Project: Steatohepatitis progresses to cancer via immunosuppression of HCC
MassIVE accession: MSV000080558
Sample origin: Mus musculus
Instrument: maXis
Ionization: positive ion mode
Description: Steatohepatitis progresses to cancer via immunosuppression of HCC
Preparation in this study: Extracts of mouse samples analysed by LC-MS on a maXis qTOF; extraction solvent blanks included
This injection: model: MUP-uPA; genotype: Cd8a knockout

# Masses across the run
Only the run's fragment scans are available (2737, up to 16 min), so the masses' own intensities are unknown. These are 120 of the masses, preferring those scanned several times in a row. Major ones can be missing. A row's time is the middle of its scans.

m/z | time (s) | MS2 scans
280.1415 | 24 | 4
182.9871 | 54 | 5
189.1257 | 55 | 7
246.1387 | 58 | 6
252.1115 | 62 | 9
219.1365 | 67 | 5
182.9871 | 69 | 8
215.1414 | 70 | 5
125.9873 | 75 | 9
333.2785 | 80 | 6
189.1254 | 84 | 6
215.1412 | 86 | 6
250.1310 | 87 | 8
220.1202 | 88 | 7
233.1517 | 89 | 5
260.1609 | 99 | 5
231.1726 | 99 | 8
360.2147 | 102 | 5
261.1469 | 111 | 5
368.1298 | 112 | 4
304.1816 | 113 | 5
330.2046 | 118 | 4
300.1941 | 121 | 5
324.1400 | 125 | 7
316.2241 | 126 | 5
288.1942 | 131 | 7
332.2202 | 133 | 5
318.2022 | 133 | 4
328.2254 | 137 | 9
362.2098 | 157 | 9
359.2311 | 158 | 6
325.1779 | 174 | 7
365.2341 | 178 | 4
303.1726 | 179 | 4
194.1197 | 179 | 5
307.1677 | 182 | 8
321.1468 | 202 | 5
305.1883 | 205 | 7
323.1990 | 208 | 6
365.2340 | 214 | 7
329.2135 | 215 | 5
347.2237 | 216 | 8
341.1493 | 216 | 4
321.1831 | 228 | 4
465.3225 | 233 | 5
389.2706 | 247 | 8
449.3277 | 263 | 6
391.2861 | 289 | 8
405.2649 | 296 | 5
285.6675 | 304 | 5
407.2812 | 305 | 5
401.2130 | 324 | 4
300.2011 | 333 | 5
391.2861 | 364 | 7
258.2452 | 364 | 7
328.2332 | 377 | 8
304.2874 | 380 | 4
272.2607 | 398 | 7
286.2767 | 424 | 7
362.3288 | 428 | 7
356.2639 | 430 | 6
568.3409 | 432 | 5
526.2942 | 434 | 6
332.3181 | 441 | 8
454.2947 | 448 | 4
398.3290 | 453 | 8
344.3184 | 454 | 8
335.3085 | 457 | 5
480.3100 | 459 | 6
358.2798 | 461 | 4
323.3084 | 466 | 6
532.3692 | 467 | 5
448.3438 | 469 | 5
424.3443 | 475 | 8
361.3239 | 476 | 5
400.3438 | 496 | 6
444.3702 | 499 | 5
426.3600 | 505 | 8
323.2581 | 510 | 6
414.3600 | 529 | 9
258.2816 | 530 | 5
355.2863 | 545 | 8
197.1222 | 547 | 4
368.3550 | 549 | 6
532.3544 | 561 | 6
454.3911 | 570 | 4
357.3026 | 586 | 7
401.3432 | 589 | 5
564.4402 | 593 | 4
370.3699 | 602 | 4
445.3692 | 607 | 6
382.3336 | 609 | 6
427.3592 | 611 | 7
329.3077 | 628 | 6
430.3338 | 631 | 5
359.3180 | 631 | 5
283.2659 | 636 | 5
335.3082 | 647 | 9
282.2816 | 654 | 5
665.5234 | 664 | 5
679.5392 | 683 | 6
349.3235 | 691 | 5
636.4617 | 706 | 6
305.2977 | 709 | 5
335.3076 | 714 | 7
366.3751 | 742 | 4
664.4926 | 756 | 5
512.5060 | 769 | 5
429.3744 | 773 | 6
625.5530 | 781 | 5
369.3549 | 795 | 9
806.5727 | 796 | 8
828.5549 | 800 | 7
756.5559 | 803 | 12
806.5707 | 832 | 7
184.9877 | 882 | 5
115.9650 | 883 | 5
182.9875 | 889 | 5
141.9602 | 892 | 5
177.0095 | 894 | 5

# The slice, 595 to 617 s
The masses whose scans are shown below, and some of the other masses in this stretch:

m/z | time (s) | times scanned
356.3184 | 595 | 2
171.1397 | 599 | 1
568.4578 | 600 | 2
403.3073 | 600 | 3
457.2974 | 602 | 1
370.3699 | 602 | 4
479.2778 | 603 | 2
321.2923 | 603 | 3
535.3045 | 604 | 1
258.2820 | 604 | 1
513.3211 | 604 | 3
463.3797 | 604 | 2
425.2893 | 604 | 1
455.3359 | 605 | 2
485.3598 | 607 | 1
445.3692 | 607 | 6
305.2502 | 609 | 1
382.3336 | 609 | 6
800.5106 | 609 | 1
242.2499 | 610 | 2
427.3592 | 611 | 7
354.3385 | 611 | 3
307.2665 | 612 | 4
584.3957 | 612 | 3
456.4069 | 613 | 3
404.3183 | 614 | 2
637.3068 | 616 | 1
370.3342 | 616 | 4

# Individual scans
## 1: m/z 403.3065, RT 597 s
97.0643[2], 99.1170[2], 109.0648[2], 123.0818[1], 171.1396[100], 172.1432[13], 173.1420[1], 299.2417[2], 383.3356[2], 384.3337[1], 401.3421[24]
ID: Tentatively Triethylene glycol bis(2-ethylhexanoate), CCCCC(CC)C(=O)OCCOCCOCCOC(=O)C(CC)CCCC (C22H42O6, [M+H]+). (p = 0.66).
Assigned peaks: 171.1396 C10H19O2+
Candidates for C22H42O6 [M+H]+, with the chance of each: Triethylene glycol bis(2-ethylhexanoate), CCCCC(CC)C(=O)OCCOCCOCCOC(=O)C(CC)CCCC (0.66); something else (0.34)

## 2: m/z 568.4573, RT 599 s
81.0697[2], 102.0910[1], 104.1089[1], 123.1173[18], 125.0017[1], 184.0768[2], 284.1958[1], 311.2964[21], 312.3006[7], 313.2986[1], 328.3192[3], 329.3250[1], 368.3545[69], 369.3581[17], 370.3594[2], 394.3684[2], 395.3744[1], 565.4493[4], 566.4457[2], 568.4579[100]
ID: Ion C33H62NO6+, likely [M+H]+ of C33H61NO6; structure open. (p = 0.84).
Assigned peaks: 123.1173 C9H15+; 311.2964 C20H39O2+; 368.3545 C23H46NO2+; 568.4579 C33H62NO6+ precursor
Candidates for C33H61NO6 [M+H]+, with the chance of each: CCCCCCCCCCCCCCCCCC(=O)OCCN1C(C)(C)CC(OC(=O)CCC(=O)O)CC1(C)C (in silico) (0.21); something else (0.79)

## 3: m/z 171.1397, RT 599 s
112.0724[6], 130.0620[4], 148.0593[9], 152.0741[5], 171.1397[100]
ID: Tentative composition C10H19O2+.

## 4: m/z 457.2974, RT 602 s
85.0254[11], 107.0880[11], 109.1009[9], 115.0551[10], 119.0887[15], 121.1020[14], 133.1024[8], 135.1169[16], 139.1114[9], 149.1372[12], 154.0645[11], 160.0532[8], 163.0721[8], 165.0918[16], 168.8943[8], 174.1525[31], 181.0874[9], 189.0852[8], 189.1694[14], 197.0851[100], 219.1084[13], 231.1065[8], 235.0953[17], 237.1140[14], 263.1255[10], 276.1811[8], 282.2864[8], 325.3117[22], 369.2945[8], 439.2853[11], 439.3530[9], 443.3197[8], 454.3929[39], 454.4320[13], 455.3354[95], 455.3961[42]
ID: Precursor loses H2O to 439.2853. Low-mass fragments fit 107.0880 C8H11+.

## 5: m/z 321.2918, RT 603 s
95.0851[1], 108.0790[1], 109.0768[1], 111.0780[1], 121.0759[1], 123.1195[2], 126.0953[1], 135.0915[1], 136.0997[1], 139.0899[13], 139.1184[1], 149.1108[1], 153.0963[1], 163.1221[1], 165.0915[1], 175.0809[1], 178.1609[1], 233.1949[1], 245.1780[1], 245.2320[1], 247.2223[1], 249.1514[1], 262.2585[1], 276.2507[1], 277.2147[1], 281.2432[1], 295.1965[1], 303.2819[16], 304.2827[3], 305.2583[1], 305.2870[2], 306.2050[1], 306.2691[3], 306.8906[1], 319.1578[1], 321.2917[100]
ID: Precursor loses H2O to 303.2819. Low-mass fragments fit 123.1195 C9H15+.

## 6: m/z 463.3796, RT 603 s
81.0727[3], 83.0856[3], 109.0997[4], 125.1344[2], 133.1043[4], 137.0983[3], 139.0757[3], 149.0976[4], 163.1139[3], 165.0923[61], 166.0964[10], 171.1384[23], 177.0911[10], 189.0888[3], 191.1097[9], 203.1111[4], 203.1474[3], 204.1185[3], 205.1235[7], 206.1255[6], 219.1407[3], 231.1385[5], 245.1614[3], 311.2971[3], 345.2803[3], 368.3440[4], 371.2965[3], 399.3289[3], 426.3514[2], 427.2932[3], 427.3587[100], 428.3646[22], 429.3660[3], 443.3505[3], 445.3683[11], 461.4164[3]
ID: Tentatively Cc1c(C)c2c(c(C)c1O)CCC(C)(CCCC(C)CCCC(C)(O)CCCC(C)(C)O)O2 or a related isomer (C29H50O4, [M+H]+). (p = 0.51). Class: Prenol lipids.
Assigned peaks: 165.0923 C10H13O2+; 171.1384 C10H19O2+; 177.0911 C11H13O2+; 191.1097 C12H15O2+; 205.1235 C13H17O2+; 231.1385 C15H19O2+; 427.3587 C29H47O2+ (2 H2O lost); 445.3683 C29H49O3+ (H2O lost)
Candidates for C29H50O4 [M+H]+, with the chance of each: Cc1c(C)c2c(c(C)c1O)CCC(C)(CCCC(C)CCCC(C)(O)CCCC(C)(C)O)O2 (0.37); CC1=C(C)C(=O)C(CCC(C)(O)CCCC(C)CCCC(C)CCCC(C)(C)O)=C(C)C1=O (0.10); Cc1c(C)c2c(c(C)c1O)CCC(C)(CCCC(C)CC(O)CC(C)CCCC(C)(C)O)O2 (0.09); Cc1c(C)c2c(c(C)c1O)CC(O)C(C)(CCCC(C)CCCC(C)CCCC(C)CO)O2 (in silico) (0.04); something else (0.40)

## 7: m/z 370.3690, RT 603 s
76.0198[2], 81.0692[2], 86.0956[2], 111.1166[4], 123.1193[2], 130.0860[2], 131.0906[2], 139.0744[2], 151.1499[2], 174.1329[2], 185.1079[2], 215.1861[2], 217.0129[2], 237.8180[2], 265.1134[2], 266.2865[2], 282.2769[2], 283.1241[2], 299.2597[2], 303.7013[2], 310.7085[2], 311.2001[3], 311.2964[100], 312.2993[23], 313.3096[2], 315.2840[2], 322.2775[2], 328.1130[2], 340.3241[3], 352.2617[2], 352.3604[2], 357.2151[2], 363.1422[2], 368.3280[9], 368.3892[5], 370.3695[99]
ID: Tentative composition C23H48NO2+. (p = 0.75).
Assigned peaks: 111.1166 C8H15+; 311.2964 C20H39O2+ (C3H9N lost); 370.3695 C23H48NO2+ precursor

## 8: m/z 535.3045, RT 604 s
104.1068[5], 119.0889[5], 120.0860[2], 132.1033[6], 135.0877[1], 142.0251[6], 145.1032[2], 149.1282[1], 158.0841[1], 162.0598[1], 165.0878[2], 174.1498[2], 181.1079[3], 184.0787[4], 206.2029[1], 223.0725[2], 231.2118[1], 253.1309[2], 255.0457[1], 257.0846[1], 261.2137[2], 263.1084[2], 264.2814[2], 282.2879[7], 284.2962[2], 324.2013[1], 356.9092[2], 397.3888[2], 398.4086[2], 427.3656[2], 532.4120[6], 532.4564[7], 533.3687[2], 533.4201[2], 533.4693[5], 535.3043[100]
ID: Low-mass fragments fit 149.1282 C6H17N2O2+, 104.1068 C5H14NO+. Possible markers: 104.1068 (choline).

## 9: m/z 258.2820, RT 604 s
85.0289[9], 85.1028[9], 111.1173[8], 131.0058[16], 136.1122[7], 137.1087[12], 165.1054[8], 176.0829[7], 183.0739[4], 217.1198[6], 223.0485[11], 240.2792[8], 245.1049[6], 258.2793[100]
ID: Tentative composition C16H36NO+. A better scan would help confirm this.

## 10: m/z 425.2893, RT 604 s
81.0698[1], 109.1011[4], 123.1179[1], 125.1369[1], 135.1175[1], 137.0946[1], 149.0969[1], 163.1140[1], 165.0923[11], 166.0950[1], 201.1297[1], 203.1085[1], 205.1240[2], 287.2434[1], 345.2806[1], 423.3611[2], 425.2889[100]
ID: Comes out with scan 1, and together they fit one molecule, C22H42O6, as [M+H]+ there and [M+Na]+ here. The ion is then C22H42NaO6+.
Assigned peaks: 123.1179 C9H15+; 135.1175 C10H15+; 137.0946 C7H14NaO+; 149.0969 C10H13O+; 163.1140 C11H15O+; 165.0923 C10H13O2+; 201.1297 C14H17O+; 203.1085 C13H15O2+; 205.1240 C13H17O2+; 345.2806 C21H38NaO2+ (CH4O4 lost); 425.2889 C22H42NaO6+ precursor

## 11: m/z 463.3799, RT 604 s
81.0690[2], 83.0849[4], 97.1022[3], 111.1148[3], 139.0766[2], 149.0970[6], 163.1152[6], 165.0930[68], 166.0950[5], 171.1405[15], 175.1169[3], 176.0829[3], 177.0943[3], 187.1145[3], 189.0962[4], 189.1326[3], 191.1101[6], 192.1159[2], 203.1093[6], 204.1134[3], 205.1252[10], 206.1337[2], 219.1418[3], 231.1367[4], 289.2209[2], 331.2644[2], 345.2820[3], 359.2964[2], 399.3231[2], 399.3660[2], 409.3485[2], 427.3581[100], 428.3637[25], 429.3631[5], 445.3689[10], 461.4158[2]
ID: Ion formula C29H51O4+; adduct and structure open. (p = 1.00). Class: Prenol lipids.
Assigned peaks: 149.0970 C10H13O+; 165.0930 C10H13O2+; 171.1405 C10H19O2+; 191.1101 C12H15O2+; 203.1093 C13H15O2+; 205.1252 C13H17O2+; 427.3581 C29H47O2+ (2 H2O lost); 445.3689 C29H49O3+ (H2O lost)

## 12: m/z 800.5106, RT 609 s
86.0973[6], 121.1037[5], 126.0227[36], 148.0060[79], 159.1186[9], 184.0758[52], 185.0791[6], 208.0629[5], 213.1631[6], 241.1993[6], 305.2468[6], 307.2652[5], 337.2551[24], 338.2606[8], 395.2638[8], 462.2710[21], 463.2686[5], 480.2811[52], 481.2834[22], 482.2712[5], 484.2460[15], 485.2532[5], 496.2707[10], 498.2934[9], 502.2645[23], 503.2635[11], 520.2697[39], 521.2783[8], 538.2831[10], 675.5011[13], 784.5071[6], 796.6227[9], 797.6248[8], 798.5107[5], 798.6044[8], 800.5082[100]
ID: Low-mass fragments fit 121.1037 C9H13+, 86.0973 C5H12N+.

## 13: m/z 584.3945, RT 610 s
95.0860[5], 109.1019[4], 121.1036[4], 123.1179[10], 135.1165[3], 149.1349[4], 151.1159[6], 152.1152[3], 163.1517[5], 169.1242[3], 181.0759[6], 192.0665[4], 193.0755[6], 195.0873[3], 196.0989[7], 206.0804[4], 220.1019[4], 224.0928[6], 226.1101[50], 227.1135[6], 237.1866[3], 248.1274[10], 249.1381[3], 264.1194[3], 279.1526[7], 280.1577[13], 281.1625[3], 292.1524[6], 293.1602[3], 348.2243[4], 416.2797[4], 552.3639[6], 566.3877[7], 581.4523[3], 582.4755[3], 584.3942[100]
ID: Candidate ion formulas, none certain: C30H54N3O8+ 0.40. Precursor loses H2O to 566.3877. Low-mass fragments fit 149.1349 C11H17+, 121.1036 C9H13+.

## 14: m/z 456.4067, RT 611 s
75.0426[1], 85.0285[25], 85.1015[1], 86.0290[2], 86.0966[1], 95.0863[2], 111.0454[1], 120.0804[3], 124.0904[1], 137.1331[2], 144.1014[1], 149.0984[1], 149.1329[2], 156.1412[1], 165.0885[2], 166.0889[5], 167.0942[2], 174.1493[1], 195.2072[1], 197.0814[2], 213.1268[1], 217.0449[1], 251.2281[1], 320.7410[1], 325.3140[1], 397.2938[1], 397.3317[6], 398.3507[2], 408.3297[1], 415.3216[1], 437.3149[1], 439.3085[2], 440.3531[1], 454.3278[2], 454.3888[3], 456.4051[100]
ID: CAR 20:0, C27H53NO4, [M+H]+; acylcarnitine by its class-specific fragments.
Assigned peaks: 85.0285 C4H5O2+; 85.1015 C6H13+; 86.0966 C5H12N+; 95.0863 C7H11+; 120.0804 C8H10N+; 137.1331 C10H17+; 149.0984 C10H13O+; 149.1329 C11H17+; 156.1412 C9H18NO+; 166.0889 C9H12NO2+; 174.1493 C9H20NO2+; 325.3140 C21H41O2+; 397.3317 C24H45O4+ (C3H9N lost); 456.4051 C27H54NO4+ precursor

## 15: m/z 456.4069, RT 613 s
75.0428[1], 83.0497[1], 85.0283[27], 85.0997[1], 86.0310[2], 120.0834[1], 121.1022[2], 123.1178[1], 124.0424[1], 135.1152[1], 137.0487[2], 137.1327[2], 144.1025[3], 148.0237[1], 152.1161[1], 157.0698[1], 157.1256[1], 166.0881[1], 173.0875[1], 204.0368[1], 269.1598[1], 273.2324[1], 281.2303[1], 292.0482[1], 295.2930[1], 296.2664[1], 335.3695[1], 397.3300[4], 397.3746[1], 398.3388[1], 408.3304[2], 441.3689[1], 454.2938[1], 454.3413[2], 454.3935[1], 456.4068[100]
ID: Lipid: CAR 20:0 (C27H53NO4, [M+H]+).
Assigned peaks: 85.0283 C4H5O2+; 120.0834 C8H10N+; 121.1022 C9H13+; 137.1327 C10H17+; 144.1025 C7H14NO2+; 166.0881 C9H12NO2+; 335.3695 C24H47+; 397.3300 C24H45O4+ (C3H9N lost); 456.4068 C27H54NO4+ precursor

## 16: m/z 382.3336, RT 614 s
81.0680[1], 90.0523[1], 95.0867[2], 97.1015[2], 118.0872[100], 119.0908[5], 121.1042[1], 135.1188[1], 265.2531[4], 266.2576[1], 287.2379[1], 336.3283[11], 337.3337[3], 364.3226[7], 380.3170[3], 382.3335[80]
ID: Tentatively the lipid FA 18:1 amide of norvaline (C23H43NO3, [M+H]+). (p = 0.62).
Assigned peaks: 118.0872 C5H12NO2+; 336.3283 C22H42NO+ (CH2O2 lost); 364.3226 C23H42NO2+ (H2O lost); 382.3335 C23H44NO3+ precursor

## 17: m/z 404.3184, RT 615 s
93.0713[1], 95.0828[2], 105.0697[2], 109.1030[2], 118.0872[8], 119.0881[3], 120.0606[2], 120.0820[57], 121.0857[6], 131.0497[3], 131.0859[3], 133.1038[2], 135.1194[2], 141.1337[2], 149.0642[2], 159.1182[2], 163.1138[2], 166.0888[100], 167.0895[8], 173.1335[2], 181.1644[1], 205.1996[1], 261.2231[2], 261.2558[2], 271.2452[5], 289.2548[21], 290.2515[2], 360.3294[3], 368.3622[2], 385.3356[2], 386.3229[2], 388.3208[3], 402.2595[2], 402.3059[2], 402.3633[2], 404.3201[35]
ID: Appears at about the same time as scan 16, and the two masses fit one molecule, C23H43NO3, as [M+H]+ there and [M+Na]+ here. Going by this scan only: [M+H]+ of C25H41NO3. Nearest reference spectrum Phe-C16:0, CCCCCCCCCCCCCCCC(=O)NC(Cc1ccccc1)C(=O)O; the fit is partial, so an isomer is as likely. The isomer FA 16:0 amide of phenylalanine fits about as well.
Assigned peaks: 109.1030 C8H13+; 120.0820 C8H10N+; 131.0497 C9H7O+; 166.0888 C9H12NO2+; 404.3201 C25H42NO3+ precursor

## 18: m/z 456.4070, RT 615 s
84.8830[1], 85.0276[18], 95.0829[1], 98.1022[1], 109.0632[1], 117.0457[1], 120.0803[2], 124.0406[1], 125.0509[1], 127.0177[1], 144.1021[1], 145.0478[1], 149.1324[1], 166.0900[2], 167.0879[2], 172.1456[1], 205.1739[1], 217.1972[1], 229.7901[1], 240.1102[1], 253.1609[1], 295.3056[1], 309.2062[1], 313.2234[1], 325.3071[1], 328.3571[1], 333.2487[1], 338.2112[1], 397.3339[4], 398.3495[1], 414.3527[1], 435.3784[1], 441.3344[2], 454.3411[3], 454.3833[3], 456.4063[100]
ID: Fragments are those of a acylcarnitine. Mass fits CAR 20:0, C27H53NO4, as [M+H]+. Branching and the place of the chain on the backbone are not determined.
Assigned peaks: 85.0276 C4H5O2+; 120.0803 C8H10N+; 124.0406 C6H6NO2+; 144.1021 C7H14NO2+; 149.1324 C11H17+; 217.1972 C16H25+; 328.3571 C21H46NO+; 397.3339 C24H45O4+ (C3H9N lost); 456.4063 C27H54NO4+ precursor

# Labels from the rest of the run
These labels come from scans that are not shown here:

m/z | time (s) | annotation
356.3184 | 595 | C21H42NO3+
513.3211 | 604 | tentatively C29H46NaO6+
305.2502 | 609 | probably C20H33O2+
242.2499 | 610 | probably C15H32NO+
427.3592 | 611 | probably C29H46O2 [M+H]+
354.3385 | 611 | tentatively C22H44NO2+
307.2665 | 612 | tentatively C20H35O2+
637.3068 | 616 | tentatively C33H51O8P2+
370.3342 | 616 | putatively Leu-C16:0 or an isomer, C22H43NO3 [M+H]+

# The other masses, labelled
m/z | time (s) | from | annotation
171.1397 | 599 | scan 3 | tentatively C10H19O2+
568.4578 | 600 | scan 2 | probably C33H61NO6 [M+H]+
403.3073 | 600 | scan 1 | tentatively Triethylene glycol bis(2-ethylhexanoate), C22H42O6 [M+H]+, usually a lab contaminant
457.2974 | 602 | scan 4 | unlabelled
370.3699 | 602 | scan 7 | tentatively C23H48NO2+
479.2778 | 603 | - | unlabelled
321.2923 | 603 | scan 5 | unlabelled
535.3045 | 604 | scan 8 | unlabelled
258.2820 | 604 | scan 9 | tentatively C16H36NO+
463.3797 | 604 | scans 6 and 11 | tentatively Cc1c(C)c2c(c(C)c1O)CCC(C)(CCCC(C)CCCC(C)(O)CCCC(C)(C)O)O2 or an isomer, C29H50O4 [M+H]+
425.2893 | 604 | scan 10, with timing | probably [M+Na]+ of the molecule that gives 403.3073 (tentatively Triethylene glycol bis(2-ethylhexanoate)), usually a lab contaminant
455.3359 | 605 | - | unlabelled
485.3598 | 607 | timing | probably [M+Na]+ of the molecule that gives 463.3797 (C29H50O4)
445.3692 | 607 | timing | probably [M+H-H2O]+ of the molecule that gives 463.3797 (C29H50O4)
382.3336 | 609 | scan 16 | tentatively FA 18:1 amide of norvaline, C23H43NO3 [M+H]+
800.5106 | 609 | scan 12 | unlabelled
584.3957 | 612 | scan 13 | unlabelled
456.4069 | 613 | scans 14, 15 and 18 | CAR 20:0, C27H53NO4 [M+H]+
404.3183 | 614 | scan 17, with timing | tentatively Phe-C16:0 or an isomer, C25H41NO3 [M+H]+, though it may just be [M+Na]+ of the molecule that gives 382.3336 (tentatively FA 18:1 amide of norvaline)

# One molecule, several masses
- At 600 s, 2 masses probably come from one molecule, tentatively Triethylene glycol bis(2-ethylhexanoate) (C22H42O6), usually a lab contaminant: 403.3073 [M+H]+ and 425.2893 [M+Na]+.
- At 604 s, 3 masses probably come from one molecule, tentatively Cc1c(C)c2c(c(C)c1O)CCC(C)(CCCC(C)CCCC(C)(O)CCCC(C)(C)O)O2 or an isomer (C29H50O4): 463.3797 [M+H]+, 485.3598 [M+Na]+ and 445.3692 [M+H-H2O]+.